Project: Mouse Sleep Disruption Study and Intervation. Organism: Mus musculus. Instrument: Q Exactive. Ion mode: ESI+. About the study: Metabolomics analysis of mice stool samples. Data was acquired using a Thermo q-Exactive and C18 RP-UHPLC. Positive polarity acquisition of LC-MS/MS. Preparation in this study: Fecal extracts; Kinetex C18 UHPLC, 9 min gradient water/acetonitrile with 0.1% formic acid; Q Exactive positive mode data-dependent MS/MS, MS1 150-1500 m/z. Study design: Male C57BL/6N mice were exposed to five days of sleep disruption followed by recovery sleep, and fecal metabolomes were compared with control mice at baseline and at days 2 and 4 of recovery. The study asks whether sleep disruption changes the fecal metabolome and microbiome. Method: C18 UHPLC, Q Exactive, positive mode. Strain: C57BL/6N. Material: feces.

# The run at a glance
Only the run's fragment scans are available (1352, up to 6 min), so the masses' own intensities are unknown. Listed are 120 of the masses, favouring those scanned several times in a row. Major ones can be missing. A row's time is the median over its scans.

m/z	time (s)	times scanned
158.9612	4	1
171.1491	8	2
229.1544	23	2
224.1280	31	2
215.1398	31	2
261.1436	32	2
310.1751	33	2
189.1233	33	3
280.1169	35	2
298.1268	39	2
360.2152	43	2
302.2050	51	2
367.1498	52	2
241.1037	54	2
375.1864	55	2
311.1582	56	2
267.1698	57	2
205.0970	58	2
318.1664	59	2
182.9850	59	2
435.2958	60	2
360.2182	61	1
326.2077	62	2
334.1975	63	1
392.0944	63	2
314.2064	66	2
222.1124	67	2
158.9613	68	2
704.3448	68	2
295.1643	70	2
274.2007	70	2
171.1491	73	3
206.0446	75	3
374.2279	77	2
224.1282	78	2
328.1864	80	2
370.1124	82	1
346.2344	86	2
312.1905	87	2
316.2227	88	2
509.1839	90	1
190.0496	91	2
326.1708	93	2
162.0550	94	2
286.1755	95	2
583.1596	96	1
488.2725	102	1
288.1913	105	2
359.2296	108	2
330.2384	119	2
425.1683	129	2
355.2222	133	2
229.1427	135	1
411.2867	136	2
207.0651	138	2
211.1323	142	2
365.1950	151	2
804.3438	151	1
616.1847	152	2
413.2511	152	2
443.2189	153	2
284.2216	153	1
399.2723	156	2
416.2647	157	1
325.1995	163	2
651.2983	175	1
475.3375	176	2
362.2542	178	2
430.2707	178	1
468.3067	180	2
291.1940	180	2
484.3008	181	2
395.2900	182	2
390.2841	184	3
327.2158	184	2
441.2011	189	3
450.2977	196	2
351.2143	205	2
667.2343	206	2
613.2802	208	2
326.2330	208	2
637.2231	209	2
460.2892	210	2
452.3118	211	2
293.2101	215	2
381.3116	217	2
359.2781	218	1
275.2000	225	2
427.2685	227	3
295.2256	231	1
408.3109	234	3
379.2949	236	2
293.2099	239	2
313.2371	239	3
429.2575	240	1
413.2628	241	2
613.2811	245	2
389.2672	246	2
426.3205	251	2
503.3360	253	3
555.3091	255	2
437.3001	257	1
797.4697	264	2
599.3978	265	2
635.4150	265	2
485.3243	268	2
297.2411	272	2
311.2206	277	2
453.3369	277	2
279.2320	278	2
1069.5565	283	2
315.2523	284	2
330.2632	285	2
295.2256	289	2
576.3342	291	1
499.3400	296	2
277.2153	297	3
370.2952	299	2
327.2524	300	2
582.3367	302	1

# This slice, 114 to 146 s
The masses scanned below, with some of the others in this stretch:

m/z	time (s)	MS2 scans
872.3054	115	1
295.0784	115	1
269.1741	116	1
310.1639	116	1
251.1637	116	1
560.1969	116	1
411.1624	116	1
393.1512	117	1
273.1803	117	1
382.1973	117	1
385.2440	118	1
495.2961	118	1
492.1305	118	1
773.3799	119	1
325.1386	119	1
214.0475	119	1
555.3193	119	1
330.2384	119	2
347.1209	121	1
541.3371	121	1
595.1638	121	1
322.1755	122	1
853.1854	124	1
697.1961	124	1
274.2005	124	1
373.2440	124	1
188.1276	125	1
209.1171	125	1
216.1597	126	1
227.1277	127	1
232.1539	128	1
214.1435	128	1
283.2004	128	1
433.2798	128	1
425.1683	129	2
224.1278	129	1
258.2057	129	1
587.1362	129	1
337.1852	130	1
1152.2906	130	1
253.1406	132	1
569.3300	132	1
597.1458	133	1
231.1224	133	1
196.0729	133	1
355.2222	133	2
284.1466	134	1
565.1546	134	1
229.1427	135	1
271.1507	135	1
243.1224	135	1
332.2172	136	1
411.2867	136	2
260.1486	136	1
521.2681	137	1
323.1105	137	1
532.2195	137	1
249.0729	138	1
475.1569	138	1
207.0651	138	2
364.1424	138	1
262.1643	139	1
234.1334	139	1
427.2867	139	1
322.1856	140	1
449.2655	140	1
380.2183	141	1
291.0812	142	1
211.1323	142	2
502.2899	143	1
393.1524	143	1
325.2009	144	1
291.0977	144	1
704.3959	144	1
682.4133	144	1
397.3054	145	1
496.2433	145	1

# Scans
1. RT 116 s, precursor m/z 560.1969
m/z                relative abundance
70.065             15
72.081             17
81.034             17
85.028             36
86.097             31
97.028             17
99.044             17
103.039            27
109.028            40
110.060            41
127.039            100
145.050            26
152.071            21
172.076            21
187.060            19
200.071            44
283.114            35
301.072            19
Best ion formula, uncertain: C24H34NO14+.
Annotated peaks:
  70.065 C4H8N+
  72.081 C4H10N+
  81.034 C5H5O+
  85.028 C4H5O2+
  86.097 C5H12N+
  97.028 C5H5O2+
  99.044 C5H7O2+
  103.039 C4H7O3+
  109.028 C6H5O2+
  110.060 C6H8NO+
  127.039 C6H7O3+
  145.050 C6H9O4+
  152.071 C8H10NO2+
  172.076 C11H10NO+
  187.060 C8H11O5+
  200.071 C12H10NO2+
  301.072 C16H13O6+

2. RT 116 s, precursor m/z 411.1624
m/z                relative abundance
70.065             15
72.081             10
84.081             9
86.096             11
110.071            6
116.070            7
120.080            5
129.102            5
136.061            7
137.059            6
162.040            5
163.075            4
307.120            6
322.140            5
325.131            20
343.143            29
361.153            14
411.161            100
Low-mass fragments fit 120.080 C8H10N+, 116.070 C5H10NO2+, 110.071 C5H8N3+, 86.096 C5H12N+, 84.081 C5H10N+, 72.081 C4H10N+, 70.065 C4H8N+. No formula scored well. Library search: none.

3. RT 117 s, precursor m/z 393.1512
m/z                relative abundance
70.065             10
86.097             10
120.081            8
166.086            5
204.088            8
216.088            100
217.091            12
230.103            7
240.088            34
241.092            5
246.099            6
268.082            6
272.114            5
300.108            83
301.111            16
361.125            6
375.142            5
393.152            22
Tentatively COC(=O)NC(C(=O)OC)C(O)Cc1c(C)nc2n(C)c3nc[nH]c3c(=O)n12 (C16H20N6O6, [M+H]+).
Chance of each structure for C16H20N6O6 [M+H]+:
  COC(=O)NC(C(=O)OC)C(O)Cc1c(C)nc2n(C)c3nc[nH]c3c(=O)n12 0.65
  COC(=O)NC(CC(O)c1c(C)nc2n(C)c3nc[nH]c3c(=O)n12)C(=O)OC (in silico) 0.03
  none of these 0.32
Annotated peaks:
  70.065 C4H8N+
  86.097 C5H12N+
  120.081 C8H10N+
  166.086 C9H12NO2+
  204.088 C9H10N5O+
  216.088 C10H10N5O+
  246.099 C11H12N5O2+
  300.108 C14H14N5O3+ loss of C2H7NO3
  361.125 C15H17N6O5+ loss of CH4O
  375.142 C16H19N6O5+ loss of H2O
  393.152 C16H21N6O6+ (precursor)

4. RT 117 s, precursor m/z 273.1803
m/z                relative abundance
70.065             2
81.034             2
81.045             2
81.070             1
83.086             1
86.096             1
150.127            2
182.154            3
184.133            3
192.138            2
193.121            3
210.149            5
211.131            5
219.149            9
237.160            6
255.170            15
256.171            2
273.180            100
C13H25N2O4+; most likely C13H24N2O4 as [M+H]+. No structure assigned.
Annotated peaks:
  70.065 C4H8N+
  81.034 C5H5O+
  81.045 C4H5N2+
  81.070 C6H9+
  83.086 C6H11+
  86.096 C5H12N+
  150.127 C10H16N+
  182.154 C11H20NO+ loss of C2H5NO3
  184.133 C10H18NO2+ loss of C3H7NO2
  192.138 C12H18NO+
  210.149 C12H20NO2+ loss of CH5NO2
  219.149 C13H19N2O+ loss of 3 H2O
  237.160 C13H21N2O2+ loss of 2 H2O
  255.170 C13H23N2O3+ loss of H2O
  273.180 C13H25N2O4+ (precursor)

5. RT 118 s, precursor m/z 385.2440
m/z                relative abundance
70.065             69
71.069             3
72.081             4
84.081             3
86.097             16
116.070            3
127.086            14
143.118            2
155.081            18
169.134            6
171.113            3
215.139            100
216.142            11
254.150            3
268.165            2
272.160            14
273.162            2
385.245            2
C18H33N4O5+; most likely C18H32N4O5 as [M+H]+. No structure assigned. Likely class: Polypeptides.
Chance of each structure for C18H32N4O5 [M+H]+:
  CC(C)CC(N)C(=O)NCC(=O)N1CCCC1C(=O)NC(C(=O)O)C(C)C (in silico) 0.11
  CCC(C)C(N)C(=O)NCC(=O)N1CCCC1C(=O)NC(C(=O)O)C(C)C (in silico) 0.09
  none of these 0.80
Annotated peaks:
  70.065 C4H8N+
  86.097 C5H12N+
  127.086 C6H11N2O+
  155.081 C7H11N2O2+
  169.134 C9H17N2O+
  215.139 C10H19N2O3+
  272.160 C12H22N3O4+
  385.245 C18H33N4O5+ (precursor)

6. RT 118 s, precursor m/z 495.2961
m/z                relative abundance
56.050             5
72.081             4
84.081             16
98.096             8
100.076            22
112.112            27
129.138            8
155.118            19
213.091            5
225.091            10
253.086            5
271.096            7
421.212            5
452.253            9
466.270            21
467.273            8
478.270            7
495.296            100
C28H39N4O4+; most likely C28H38N4O4 as [M+H]+. No structure assigned.
Chance of each structure for C28H38N4O4 [M+H]+:
  O=C1CC2NCCCNCCCCN(CCCN1)C(=O)CCc1ccc(O)c(c1)Oc1ccc2cc1 (in silico) 0.18
  none of these 0.82
Annotated peaks:
  56.050 C3H6N+
  72.081 C4H10N+
  84.081 C5H10N+
  98.096 C6H12N+
  100.076 C5H10NO+
  112.112 C7H14N+
  129.138 C7H17N2+
  155.118 C8H15N2O+
  213.091 C14H13O2+
  225.091 C15H13O2+
  253.086 C16H13O3+
  271.096 C16H15O4+
  421.212 C25H29N2O4+ loss of C3H10N2
  452.253 C26H34N3O4+ loss of C2H5N
  466.270 C27H36N3O4+ loss of CH3N
  478.270 C28H36N3O4+ loss of NH3
  495.296 C28H39N4O4+ (precursor)

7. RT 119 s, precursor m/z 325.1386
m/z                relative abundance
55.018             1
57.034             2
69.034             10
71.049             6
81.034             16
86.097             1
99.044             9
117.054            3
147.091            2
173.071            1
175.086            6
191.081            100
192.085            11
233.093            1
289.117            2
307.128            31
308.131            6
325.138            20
Likely Quinoxalinedione + 2Methyl +, Cc1cc2[nH]c(=O)c(=O)n(CC(O)C(O)C(O)CO)c2cc1C (C15H20N2O6, [M+H]+).
Chance of each structure for C15H20N2O6 [M+H]+:
  Quinoxalinedione + 2Methyl +, Cc1cc2[nH]c(=O)c(=O)n(CC(O)C(O)C(O)CO)c2cc1C 0.84
  none of these 0.16
Annotated peaks:
  69.034 C4H5O+
  71.049 C4H7O+
  81.034 C5H5O+
  99.044 C5H7O2+
  175.086 C10H11N2O+
  191.081 C10H11N2O2+
  307.128 C15H19N2O5+ loss of H2O
  325.138 C15H21N2O6+ (precursor)

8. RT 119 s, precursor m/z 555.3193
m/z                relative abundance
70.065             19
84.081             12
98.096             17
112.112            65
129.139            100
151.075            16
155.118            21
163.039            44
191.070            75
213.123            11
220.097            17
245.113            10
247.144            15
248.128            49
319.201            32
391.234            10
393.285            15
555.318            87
C30H43N4O6+; most likely C30H42N4O6 as [M+H]+. No structure assigned.
Annotated peaks:
  70.065 C4H8N+
  84.081 C5H10N+
  98.096 C6H12N+
  112.112 C7H14N+
  129.139 C7H17N2+
  151.075 C9H11O2+
  155.118 C8H15N2O+
  163.039 C9H7O3+
  191.070 C11H11O3+
  213.123 C10H17N2O3+
  220.097 C12H14NO3+
  245.113 C10H17N2O5+
  247.144 C14H19N2O2+
  248.128 C14H18NO3+
  319.201 C18H27N2O3+
  391.234 C20H31N4O4+
  393.285 C21H37N4O3+
  555.318 C30H43N4O6+ (precursor)

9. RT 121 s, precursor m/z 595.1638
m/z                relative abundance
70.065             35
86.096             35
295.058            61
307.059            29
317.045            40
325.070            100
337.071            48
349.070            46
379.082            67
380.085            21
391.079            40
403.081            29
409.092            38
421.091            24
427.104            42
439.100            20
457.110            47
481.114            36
Low-mass fragments fit 86.096 C5H12N+, 70.065 C4H8N+. No formula scored well. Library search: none.

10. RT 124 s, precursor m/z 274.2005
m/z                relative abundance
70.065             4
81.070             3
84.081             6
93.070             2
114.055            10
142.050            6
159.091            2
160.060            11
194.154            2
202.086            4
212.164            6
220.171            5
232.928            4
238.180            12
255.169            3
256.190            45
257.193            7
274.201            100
C14H28NO4+; most likely C14H27NO4 as [M+H]+. No structure assigned.
Annotated peaks:
  70.065 C4H8N+
  81.070 C6H9+
  84.081 C5H10N+
  93.070 C7H9+
  114.055 C5H8NO2+
  142.050 C6H8NO3+
  160.060 C6H10NO4+
  194.154 C12H20NO+
  212.164 C12H22NO2+ loss of C2H6O2
  238.180 C14H24NO2+ loss of 2 H2O
  256.190 C14H26NO3+ loss of H2O
  274.201 C14H28NO4+ (precursor)

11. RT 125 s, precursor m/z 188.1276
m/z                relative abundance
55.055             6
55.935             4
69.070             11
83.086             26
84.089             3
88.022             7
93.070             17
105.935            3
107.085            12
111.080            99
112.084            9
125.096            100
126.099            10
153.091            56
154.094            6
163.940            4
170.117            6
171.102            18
Composition C9H18NO3+; not identified further. Likely class: Lactones.
Annotated peaks:
  55.055 C4H7+
  69.070 C5H9+
  83.086 C6H11+
  93.070 C7H9+
  107.085 C8H11+
  111.080 C7H11O+ loss of C2H7NO2
  125.096 C8H13O+ loss of CH5NO2
  153.091 C9H13O2+ loss of H2O + NH3
  170.117 C9H16NO2+ loss of H2O
  171.102 C9H15O3+ loss of NH3

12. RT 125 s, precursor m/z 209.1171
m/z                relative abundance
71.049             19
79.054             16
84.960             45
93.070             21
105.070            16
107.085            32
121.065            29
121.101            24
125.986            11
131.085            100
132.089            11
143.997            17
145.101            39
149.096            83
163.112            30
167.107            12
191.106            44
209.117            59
Composition C12H17O3+; not identified further.
Chance of each structure:
  12-hydroxyjasmonic acid, O=C(O)CC1CCC(=O)C1CC=CCCO as [M+H-H2O]+ 0.08
  4'-hydroxyjasmonic acid, CC(O)C=CCC1C(=O)CCC1CC(=O)O as [M+H-H2O]+ 0.04
  2-[4-oxo-5-[(Z)-pent-2-enyl]cyclopent-2-en-1-yl]acetic acid, CCC=CCC1C(=O)C=CC1CC(=O)O as [M+H]+ 0.04
  none of these 0.84
Annotated peaks:
  71.049 C4H7O+
  79.054 C6H7+
  93.070 C7H9+
  105.070 C8H9+
  107.085 C8H11+
  121.065 C8H9O+ loss of C4H8O2
  121.101 C9H13+ loss of C3H4O3
  131.085 C10H11+ loss of C2H6O3
  145.101 C11H13+ loss of CH2O2 + H2O
  149.096 C10H13O+ loss of C2H4O2
  163.112 C11H15O+ loss of CH2O2
  167.107 C10H15O2+ loss of C2H2O
  191.106 C12H15O2+ loss of H2O
  209.117 C12H17O3+ (precursor)

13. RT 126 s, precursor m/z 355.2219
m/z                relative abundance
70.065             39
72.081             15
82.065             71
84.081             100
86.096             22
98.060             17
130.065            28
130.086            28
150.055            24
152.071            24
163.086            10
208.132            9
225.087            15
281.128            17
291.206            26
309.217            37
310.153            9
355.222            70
C18H31N2O5+; most likely C18H30N2O5 as [M+H]+. No structure assigned.
Annotated peaks:
  70.065 C4H8N+
  72.081 C4H10N+
  82.065 C5H8N+
  84.081 C5H10N+
  86.096 C5H12N+
  98.060 C5H8NO+
  130.065 C9H8N+
  130.086 C6H12NO2+
  150.055 C8H8NO2+
  152.071 C8H10NO2+
  163.086 C9H11N2O+
  208.132 C12H18NO2+
  225.087 C10H13N2O4+
  291.206 C17H27N2O2+ loss of CH2O2 + H2O
  309.217 C17H29N2O3+ loss of CH2O2
  355.222 C18H31N2O5+ (precursor)

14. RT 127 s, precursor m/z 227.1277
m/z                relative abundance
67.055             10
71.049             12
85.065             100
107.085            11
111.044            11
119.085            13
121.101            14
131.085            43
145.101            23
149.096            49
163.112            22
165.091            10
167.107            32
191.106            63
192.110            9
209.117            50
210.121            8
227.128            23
C12H18O4, [M+H]+: 12-hydroxyjasmonic acid or an isomer (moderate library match). O=C(O)CC1CCC(=O)C1CC=CCCO.
Annotated peaks:
  67.055 C5H7+
  71.049 C4H7O+
  85.065 C5H9O+
  111.044 C6H7O2+
  119.085 C9H11+
  131.085 C10H11+
  145.101 C11H13+
  149.096 C10H13O+ loss of C2H6O3
  163.112 C11H15O+ loss of CH2O2 + H2O
  165.091 C10H13O2+ loss of C2H6O2
  167.107 C10H15O2+ loss of C2H4O2
  191.106 C12H15O2+ loss of 2 H2O
  209.117 C12H17O3+ loss of H2O
  227.128 C12H19O4+ (precursor)

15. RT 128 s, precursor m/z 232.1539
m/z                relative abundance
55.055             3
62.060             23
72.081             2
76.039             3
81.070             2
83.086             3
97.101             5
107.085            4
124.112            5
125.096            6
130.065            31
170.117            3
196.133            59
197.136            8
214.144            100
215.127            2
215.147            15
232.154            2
Composition C11H22NO4+; not identified further.
Annotated peaks:
  62.060 C2H8NO+
  97.101 C7H13+
  124.112 C8H14N+
  125.096 C8H13O+
  130.065 C9H8N+
  196.133 C11H18NO2+ loss of 2 H2O
  214.144 C11H20NO3+ loss of H2O
  232.154 C11H22NO4+ (precursor)

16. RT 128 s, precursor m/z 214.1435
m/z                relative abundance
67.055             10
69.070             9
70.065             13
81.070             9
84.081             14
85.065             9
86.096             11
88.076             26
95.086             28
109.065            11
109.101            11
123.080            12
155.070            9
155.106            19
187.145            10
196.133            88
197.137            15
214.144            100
Composition C11H20NO3+; not identified further.
Annotated peaks:
  67.055 C5H7+
  69.070 C5H9+
  70.065 C4H8N+
  81.070 C6H9+
  84.081 C5H10N+
  85.065 C5H9O+
  86.096 C5H12N+
  88.076 C4H10NO+
  95.086 C7H11+
  109.065 C7H9O+
  109.101 C8H13+
  123.080 C8H11O+ loss of C3H9NO2
  155.070 C8H11O3+ loss of C3H9N
  155.106 C9H15O2+ loss of C2H5NO
  196.133 C11H18NO2+ loss of H2O
  214.144 C11H20NO3+ (precursor)

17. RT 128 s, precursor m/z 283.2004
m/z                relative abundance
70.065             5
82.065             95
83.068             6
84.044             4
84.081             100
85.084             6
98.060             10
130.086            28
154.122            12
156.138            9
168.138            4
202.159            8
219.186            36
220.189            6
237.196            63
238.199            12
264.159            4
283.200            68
Composition C15H27N2O3+; not identified further.
Annotated peaks:
  70.065 C4H8N+
  82.065 C5H8N+
  84.081 C5H10N+
  98.060 C5H8NO+
  130.086 C6H12NO2+
  154.122 C9H16NO+
  156.138 C9H18NO+
  168.138 C10H18NO+
  202.159 C14H20N+
  219.186 C14H23N2+ loss of CH2O2 + H2O
  237.196 C14H25N2O+ loss of CH2O2
  283.200 C15H27N2O3+ (precursor)

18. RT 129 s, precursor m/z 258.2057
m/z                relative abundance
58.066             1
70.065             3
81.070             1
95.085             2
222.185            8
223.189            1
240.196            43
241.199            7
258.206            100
C14H28NO3+; most likely C14H27NO3 as [M+H]+. No structure assigned.
Chance of each structure for C14H27NO3 [M+H]+:
  CC1NC(CCCCCCCC(=O)O)CCC1O 0.21
  none of these 0.79
Annotated peaks:
  70.065 C4H8N+
  222.185 C14H24NO+ loss of 2 H2O
  240.196 C14H26NO2+ loss of H2O
  258.206 C14H28NO3+ (precursor)

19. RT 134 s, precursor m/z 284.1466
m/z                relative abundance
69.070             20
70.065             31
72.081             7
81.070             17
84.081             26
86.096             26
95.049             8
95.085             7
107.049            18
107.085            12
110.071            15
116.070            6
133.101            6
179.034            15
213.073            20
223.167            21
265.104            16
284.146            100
Best ion formula, uncertain: C12H23NNaO5+. Another ion of the same compound would help confirm this.
Annotated peaks:
  69.070 C5H9+
  70.065 C4H8N+
  72.081 C4H10N+
  81.070 C6H9+
  84.081 C5H10N+
  86.096 C5H12N+
  95.049 C6H7O+
  95.085 C7H11+
  107.049 C7H7O+
  107.085 C8H11+
  116.070 C5H10NO2+
  133.101 C10H13+
  213.073 C8H14NaO5+ loss of C4H9N
  284.146 C12H23NNaO5+ (precursor)

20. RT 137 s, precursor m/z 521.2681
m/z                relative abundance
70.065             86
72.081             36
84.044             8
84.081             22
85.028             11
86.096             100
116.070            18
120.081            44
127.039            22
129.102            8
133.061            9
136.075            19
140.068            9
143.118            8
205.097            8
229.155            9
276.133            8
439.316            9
Tentatively CCC(C)C(NC(=O)CNC(=O)C(Cc1ccccc1)NC(=O)C(C)N)C(=O)NC(CC(N)=O)C(=O)O or a related isomer (C24H36N6O7, [M+H]+). A better scan would help confirm this.
Chance of each structure for C24H36N6O7 [M+H]+:
  CCC(C)C(NC(=O)CNC(=O)C(Cc1ccccc1)NC(=O)C(C)N)C(=O)NC(CC(N)=O)C(=O)O 0.36
  none of these 0.64
Annotated peaks:
  70.065 C4H8N+
  72.081 C4H10N+
  84.044 C4H6NO+
  84.081 C5H10N+
  85.028 C4H5O2+
  86.096 C5H12N+
  116.070 C5H10NO2+
  120.081 C8H10N+
  127.039 C6H7O3+
  129.102 C6H13N2O+
  133.061 C4H9N2O3+
  136.075 C8H10NO+
  143.118 C7H15N2O+
  205.097 C11H13N2O2+
  229.155 C11H21N2O3+

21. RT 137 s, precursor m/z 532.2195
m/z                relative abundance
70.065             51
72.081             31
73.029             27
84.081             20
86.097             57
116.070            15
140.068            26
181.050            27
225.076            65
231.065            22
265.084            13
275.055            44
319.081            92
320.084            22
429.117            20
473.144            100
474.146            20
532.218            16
Best ion formula, uncertain: C27H34NO10+.
Annotated peaks:
  70.065 C4H8N+
  72.081 C4H10N+
  73.029 C3H5O2+
  84.081 C5H10N+
  86.097 C5H12N+
  116.070 C5H10NO2+
  181.050 C9H9O4+
  225.076 C11H13O5+
  231.065 C13H11O4+
  265.084 C17H13O3+
  275.055 C14H11O6+
  319.081 C16H15O7+
  429.117 C22H21O9+
  473.144 C24H25O10+ loss of C3H9N
  532.218 C27H34NO10+ (precursor)

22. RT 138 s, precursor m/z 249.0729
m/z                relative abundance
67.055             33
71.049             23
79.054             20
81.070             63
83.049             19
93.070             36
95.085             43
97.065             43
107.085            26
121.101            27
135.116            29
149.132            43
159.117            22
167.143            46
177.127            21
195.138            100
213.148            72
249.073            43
Best ion formula, uncertain: C11H14NaO5+. Another ion of the same compound would help confirm this.
Annotated peaks:
  67.055 C5H7+
  71.049 C4H7O+
  79.054 C6H7+
  81.070 C6H9+
  83.049 C5H7O+
  93.070 C7H9+
  95.085 C7H11+
  97.065 C6H9O+
  107.085 C8H11+
  121.101 C9H13+
  249.073 C11H14NaO5+ (precursor)

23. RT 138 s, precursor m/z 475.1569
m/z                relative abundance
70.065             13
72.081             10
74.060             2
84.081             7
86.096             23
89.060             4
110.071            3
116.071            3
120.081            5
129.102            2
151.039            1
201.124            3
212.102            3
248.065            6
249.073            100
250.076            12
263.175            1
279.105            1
Low-mass fragments fit 86.096 C5H12N+, 84.081 C5H10N+, 72.081 C4H10N+, 70.065 C4H8N+. No formula scored well. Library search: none.

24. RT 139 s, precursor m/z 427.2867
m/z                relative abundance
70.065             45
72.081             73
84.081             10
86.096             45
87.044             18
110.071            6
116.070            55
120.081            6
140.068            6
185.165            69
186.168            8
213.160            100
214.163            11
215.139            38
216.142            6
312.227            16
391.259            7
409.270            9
Low-mass fragments fit 120.081 C8H10N+, 116.070 C5H10NO2+, 110.071 C5H8N3+, 87.044 C4H7O2+, 86.096 C5H12N+, 84.081 C5H10N+, 72.081 C4H10N+, 70.065 C4H8N+. No formula scored well. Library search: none.

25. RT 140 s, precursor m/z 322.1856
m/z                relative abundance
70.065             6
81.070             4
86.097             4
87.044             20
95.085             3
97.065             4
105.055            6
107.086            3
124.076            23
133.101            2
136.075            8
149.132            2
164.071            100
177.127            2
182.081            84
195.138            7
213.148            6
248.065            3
Best ion formula, uncertain: C14H28NO7+. This spectrum alone may not be enough to confirm it.
Annotated peaks:
  87.044 C4H7O2+
  105.055 C4H9O3+
  164.071 C9H10NO2+
  195.138 C12H19O2+
  213.148 C12H21O3+

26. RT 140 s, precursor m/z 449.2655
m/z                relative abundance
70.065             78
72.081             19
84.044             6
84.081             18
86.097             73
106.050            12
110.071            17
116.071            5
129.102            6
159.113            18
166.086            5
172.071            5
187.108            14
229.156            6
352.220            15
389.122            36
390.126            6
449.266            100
Low-mass fragments fit 172.071 C6H10N3O3+, 116.071 C5H10NO2+, 106.050 C3H8NO3+, 86.097 C5H12N+, 84.081 C5H10N+, 84.044 C4H6NO+, 72.081 C4H10N+, 70.065 C4H8N+. No formula scored well. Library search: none.

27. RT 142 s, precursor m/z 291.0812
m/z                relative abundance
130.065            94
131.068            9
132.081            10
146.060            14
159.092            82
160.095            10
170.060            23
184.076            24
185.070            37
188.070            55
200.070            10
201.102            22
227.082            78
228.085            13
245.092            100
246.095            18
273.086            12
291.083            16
Probably not a sample metabolite as such: calcium adduct ion, CaC13H19N2OS+.

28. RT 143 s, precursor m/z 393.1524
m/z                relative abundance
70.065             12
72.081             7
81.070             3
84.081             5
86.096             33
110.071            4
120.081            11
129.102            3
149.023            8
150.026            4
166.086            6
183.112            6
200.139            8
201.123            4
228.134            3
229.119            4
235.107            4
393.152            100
Low-mass fragments fit 120.081 C8H10N+, 110.071 C5H8N3+, 86.096 C5H12N+, 84.081 C5H10N+, 81.070 C6H9+, 72.081 C4H10N+, 70.065 C4H8N+. No formula scored well. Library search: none.

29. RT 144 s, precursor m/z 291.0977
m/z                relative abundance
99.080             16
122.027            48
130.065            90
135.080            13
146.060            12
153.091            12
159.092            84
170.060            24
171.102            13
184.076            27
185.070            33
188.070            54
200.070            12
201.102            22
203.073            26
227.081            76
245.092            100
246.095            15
Tentatively Malonyltryptophan, O=C(O)CC(=O)NC(Cc1c[nH]c2ccccc12)C(=O)O (C14H14N2O5, [M+H]+).
Chance of each structure for C14H14N2O5 [M+H]+:
  Malonyltryptophan, O=C(O)CC(=O)NC(Cc1c[nH]c2ccccc12)C(=O)O 0.65
  none of these 0.35
Annotated peaks:
  99.080 C6H11O+
  130.065 C9H8N+
  135.080 C9H11O+
  146.060 C9H8NO+
  159.092 C10H11N2+
  170.060 C11H8NO+
  184.076 C12H10NO+
  185.070 C11H9N2O+
  188.070 C11H10NO2+
  200.070 C12H10NO2+ loss of C2H5NO3
  201.102 C12H13N2O+ loss of C2H2O4
  227.081 C13H11N2O2+ loss of CH2O2 + H2O
  245.092 C13H13N2O3+ loss of CH2O2

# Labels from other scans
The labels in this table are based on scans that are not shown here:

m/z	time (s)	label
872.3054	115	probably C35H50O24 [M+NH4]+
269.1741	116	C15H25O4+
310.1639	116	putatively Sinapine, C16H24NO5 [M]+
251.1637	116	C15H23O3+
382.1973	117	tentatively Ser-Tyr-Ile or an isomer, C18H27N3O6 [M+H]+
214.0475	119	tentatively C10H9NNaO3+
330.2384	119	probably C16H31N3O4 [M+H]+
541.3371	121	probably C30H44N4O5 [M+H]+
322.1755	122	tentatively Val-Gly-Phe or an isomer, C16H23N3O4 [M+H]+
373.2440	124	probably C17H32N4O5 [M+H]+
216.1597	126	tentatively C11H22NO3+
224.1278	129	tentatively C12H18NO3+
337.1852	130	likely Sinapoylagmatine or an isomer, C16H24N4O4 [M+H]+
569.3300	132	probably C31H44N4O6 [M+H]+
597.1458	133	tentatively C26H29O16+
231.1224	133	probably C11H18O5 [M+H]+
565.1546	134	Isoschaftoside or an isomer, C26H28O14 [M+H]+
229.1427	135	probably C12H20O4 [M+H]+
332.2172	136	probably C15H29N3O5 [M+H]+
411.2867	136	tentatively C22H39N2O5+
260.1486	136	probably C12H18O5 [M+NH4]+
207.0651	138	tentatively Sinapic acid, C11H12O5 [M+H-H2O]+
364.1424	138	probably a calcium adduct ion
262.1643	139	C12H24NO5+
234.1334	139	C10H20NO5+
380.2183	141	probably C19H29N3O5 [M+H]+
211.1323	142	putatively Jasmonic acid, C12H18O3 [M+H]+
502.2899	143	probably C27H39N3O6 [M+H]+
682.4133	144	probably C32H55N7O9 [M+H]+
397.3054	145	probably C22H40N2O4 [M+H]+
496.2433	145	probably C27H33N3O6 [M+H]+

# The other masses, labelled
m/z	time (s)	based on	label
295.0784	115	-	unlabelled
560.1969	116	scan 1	tentatively C24H34NO14+
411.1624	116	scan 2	unlabelled
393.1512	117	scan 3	tentatively COC(=O)NC(C(=O)OC)C(O)Cc1c(C)nc2n(C)c3nc[nH]c3c(=O)n12, C16H20N6O6 [M+H]+
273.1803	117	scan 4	probably C13H24N2O4 [M+H]+
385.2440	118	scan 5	probably C18H32N4O5 [M+H]+
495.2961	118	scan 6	probably C28H38N4O4 [M+H]+
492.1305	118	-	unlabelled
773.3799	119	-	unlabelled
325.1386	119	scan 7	likely Quinoxalinedione + 2Methyl +, C15H20N2O6 [M+H]+
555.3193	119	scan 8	probably C30H42N4O6 [M+H]+
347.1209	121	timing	probably [M+Na]+ of the molecule that gives 325.1386 (likely Quinoxalinedione + 2Methyl +)
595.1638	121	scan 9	unlabelled
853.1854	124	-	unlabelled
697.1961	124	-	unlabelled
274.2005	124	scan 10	probably C14H27NO4 [M+H]+
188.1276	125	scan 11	C9H18NO3+
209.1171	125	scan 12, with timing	probably [M+H-H2O]+ of the molecule that gives 227.1277 (tentatively 12-hydroxyjasmonic acid or an isomer)
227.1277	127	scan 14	tentatively 12-hydroxyjasmonic acid or an isomer, C12H18O4 [M+H]+
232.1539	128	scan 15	C11H22NO4+
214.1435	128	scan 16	C11H20NO3+
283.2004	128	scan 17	C15H27N2O3+
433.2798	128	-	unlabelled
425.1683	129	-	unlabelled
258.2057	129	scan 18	probably C14H27NO3 [M+H]+
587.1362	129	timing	probably [M+Na]+ of the molecule that gives 565.1546 (Isoschaftoside or an isomer)
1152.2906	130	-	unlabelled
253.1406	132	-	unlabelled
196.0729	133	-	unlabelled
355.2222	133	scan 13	probably C18H30N2O5 [M+H]+
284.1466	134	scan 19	tentatively C12H23NNaO5+
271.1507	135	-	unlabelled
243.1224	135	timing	probably [M+H]+ of the molecule that gives 260.1486 (C12H18O5)
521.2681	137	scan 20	tentatively CCC(C)C(NC(=O)CNC(=O)C(Cc1ccccc1)NC(=O)C(C)N)C(=O)NC(CC(N)=O)C(=O)O or an isomer, C24H36N6O7 [M+H]+
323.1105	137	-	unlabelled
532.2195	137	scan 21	tentatively C27H34NO10+
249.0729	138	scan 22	tentatively C11H14NaO5+
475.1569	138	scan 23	unlabelled
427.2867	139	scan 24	unlabelled
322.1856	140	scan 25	tentatively C14H28NO7+
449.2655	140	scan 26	unlabelled
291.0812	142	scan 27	probably a calcium adduct ion
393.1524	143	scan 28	unlabelled
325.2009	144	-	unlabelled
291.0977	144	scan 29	tentatively Malonyltryptophan, C14H14N2O5 [M+H]+
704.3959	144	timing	probably [M+Na]+ of the molecule that gives 682.4133 (C32H55N7O9)

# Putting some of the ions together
- At 119 s, 2 masses probably come from one molecule, likely Quinoxalinedione + 2Methyl + (C15H20N2O6): 325.1386 [M+H]+ and 347.1209 [M+Na]+.
- At 127 s, 2 masses probably come from one molecule, tentatively 12-hydroxyjasmonic acid or an isomer (C12H18O4): 227.1277 [M+H]+ and 209.1171 [M+H-H2O]+.
- At 134 s, 2 masses probably come from one molecule, Isoschaftoside or an isomer (C26H28O14): 565.1546 [M+H]+ and 587.1362 [M+Na]+.
- At 136 s, 2 masses probably come from one molecule, C12H18O5: 260.1486 [M+NH4]+ and 243.1224 [M+H]+.
- At 144 s, 2 masses probably come from one molecule, C32H55N7O9: 682.4133 [M+H]+ and 704.3959 [M+Na]+.